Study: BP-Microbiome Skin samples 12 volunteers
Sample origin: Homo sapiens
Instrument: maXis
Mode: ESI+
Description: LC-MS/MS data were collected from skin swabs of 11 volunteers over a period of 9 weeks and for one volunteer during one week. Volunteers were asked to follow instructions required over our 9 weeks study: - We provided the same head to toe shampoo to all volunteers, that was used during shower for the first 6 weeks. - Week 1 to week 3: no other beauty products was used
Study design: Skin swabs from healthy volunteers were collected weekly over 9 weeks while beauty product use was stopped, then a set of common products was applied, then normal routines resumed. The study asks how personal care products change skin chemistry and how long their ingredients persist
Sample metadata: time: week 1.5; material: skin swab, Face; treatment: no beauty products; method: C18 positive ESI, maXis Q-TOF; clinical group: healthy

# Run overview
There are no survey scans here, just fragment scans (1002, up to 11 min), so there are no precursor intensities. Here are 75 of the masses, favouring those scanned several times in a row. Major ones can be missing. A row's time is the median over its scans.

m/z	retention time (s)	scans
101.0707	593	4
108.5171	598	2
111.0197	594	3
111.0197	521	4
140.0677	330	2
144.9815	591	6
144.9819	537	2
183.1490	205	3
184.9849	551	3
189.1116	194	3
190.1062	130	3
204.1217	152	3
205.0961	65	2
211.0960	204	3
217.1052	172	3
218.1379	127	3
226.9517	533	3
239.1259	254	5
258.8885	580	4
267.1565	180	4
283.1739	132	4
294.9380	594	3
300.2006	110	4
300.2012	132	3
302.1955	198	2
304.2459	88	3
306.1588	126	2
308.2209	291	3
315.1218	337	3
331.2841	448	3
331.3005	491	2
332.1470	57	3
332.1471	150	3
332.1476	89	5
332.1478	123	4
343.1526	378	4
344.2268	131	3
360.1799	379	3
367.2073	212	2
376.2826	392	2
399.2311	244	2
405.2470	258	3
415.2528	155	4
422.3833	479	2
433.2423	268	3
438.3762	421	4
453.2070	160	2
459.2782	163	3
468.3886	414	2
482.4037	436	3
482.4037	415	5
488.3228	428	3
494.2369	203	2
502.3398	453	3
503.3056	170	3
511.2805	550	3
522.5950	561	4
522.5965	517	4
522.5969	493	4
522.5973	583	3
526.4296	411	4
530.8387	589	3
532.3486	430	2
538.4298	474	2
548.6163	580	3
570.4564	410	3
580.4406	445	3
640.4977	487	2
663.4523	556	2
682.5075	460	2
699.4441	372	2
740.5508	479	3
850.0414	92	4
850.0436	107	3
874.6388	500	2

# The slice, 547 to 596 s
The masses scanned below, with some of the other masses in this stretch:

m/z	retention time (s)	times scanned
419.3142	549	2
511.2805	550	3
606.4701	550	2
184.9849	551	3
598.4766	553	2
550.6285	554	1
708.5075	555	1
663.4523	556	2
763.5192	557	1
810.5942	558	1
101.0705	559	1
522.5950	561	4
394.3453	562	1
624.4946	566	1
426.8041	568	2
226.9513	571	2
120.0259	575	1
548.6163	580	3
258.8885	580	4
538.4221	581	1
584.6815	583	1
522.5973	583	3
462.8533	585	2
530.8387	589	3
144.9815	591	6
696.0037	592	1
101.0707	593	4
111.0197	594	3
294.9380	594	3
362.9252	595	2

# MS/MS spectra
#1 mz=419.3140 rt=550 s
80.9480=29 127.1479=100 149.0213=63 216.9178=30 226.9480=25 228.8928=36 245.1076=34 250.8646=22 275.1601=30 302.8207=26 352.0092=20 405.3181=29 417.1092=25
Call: Tentative composition C26H43O4+. A better scan would help confirm this. Much of the strong signal is not assigned to this ion.

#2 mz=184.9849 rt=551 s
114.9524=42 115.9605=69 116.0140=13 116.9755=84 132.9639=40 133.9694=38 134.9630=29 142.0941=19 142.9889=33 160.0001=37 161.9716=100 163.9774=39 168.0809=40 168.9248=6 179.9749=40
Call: Reads as inorganic or metal-containing ion. A better scan would help confirm this.

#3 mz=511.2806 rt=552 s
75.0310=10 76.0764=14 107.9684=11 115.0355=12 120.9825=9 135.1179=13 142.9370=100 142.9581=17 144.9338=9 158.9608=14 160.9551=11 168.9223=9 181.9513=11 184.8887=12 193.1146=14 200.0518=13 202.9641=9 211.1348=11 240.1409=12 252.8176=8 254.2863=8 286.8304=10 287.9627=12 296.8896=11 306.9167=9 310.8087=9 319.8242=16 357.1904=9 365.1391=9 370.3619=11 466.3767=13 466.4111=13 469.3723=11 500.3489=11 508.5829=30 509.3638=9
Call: By mass alone: 135.1179 C10H15+, 76.0764 C3H10NO+.

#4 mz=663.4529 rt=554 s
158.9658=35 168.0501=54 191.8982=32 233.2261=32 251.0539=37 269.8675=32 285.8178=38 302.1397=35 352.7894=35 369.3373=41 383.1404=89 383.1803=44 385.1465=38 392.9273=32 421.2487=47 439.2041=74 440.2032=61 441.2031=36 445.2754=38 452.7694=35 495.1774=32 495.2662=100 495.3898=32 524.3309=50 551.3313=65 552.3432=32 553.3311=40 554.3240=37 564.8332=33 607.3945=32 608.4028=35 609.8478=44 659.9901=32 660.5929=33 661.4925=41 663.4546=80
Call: Tentative composition C42H64O4P+. Much of the strong signal is not assigned to this ion.

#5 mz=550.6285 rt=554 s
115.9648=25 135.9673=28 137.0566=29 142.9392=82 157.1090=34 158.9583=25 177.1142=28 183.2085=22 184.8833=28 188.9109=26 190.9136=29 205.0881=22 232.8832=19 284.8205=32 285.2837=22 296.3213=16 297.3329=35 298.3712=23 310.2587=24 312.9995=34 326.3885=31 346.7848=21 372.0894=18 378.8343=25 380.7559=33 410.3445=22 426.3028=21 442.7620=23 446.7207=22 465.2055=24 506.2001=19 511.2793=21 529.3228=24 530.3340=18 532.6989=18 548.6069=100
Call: Tentative composition C38H80N+. Much of the strong signal is not assigned to this ion.

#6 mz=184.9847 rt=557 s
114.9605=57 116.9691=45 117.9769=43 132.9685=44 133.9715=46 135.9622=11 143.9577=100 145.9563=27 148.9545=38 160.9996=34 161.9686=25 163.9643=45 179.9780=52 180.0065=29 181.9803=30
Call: Reads as inorganic or metal-containing ion. A better scan would help confirm this.

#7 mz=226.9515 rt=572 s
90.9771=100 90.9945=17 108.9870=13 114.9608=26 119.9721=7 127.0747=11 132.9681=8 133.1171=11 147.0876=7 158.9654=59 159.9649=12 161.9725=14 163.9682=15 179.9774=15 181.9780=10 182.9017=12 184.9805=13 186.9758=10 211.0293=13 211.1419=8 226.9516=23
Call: Reads as salt cluster ion. A better scan would help confirm this.

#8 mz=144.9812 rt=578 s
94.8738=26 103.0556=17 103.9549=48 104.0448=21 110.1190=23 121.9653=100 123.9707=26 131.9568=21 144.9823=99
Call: Likely iron adduct ion: FeC3H7NO2+. A better scan would help confirm this.

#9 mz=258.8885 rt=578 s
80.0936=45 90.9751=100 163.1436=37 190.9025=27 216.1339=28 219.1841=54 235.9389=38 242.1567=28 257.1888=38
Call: Reads as inorganic or metal-containing ion. A better scan would help confirm this.

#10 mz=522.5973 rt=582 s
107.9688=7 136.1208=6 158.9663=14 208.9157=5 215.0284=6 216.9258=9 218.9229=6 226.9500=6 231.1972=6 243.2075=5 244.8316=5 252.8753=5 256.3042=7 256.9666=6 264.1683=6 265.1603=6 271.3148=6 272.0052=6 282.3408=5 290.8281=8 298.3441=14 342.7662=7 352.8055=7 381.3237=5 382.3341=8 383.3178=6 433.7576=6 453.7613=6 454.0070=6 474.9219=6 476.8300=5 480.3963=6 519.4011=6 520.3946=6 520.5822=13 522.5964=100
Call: Tentative composition C36H76N+.

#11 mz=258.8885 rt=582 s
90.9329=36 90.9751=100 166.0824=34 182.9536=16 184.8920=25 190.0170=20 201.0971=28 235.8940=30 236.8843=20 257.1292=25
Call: Tentative composition C7H3Cl4O2+. A better scan would help confirm this. Much of the strong signal is not assigned to this ion.

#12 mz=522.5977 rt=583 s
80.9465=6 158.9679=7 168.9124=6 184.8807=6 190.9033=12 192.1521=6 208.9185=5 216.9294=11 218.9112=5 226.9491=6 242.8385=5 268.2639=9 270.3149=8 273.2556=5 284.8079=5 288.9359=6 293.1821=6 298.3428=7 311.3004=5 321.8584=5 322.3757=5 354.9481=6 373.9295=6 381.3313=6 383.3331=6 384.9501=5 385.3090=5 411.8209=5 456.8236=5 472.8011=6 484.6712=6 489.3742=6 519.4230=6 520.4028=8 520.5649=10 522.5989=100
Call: Tentative composition C36H76N+.

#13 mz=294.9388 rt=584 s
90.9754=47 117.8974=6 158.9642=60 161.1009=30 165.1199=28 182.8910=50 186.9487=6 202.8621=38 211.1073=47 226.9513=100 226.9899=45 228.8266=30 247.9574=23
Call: Reads as salt cluster ion. A better scan would help confirm this.

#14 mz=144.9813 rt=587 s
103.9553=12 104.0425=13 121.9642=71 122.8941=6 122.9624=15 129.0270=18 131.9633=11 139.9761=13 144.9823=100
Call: Likely iron adduct ion: FeC3H7NO2+. A better scan would help confirm this.

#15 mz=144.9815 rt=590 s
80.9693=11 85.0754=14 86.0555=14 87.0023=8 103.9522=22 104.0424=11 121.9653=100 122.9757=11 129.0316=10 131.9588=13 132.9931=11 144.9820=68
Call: Likely iron adduct ion: FeC3H7NO2+. A better scan would help confirm this.

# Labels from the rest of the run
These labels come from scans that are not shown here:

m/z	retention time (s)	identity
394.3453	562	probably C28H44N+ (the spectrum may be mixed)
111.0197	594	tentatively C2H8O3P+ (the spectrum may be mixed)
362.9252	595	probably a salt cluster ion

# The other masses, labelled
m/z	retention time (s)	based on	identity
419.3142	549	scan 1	tentatively C26H43O4+ (the spectrum may be mixed)
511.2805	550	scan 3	unlabelled
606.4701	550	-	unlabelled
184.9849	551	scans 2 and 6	probably an inorganic or metal-containing ion
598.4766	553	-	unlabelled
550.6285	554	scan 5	tentatively C38H80N+ (the spectrum may be mixed)
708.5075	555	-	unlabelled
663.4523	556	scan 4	tentatively C42H64O4P+ (the spectrum may be mixed)
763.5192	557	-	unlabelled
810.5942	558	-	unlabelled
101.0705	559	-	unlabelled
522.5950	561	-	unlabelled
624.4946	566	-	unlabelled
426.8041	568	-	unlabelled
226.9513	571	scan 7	probably a salt cluster ion
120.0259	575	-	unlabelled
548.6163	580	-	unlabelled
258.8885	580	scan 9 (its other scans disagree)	probably an inorganic or metal-containing ion
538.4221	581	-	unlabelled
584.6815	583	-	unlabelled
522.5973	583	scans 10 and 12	tentatively C36H76N+
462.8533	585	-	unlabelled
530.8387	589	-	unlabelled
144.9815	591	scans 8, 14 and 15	probably an iron adduct ion
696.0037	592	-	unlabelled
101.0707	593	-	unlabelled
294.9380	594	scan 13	probably a salt cluster ion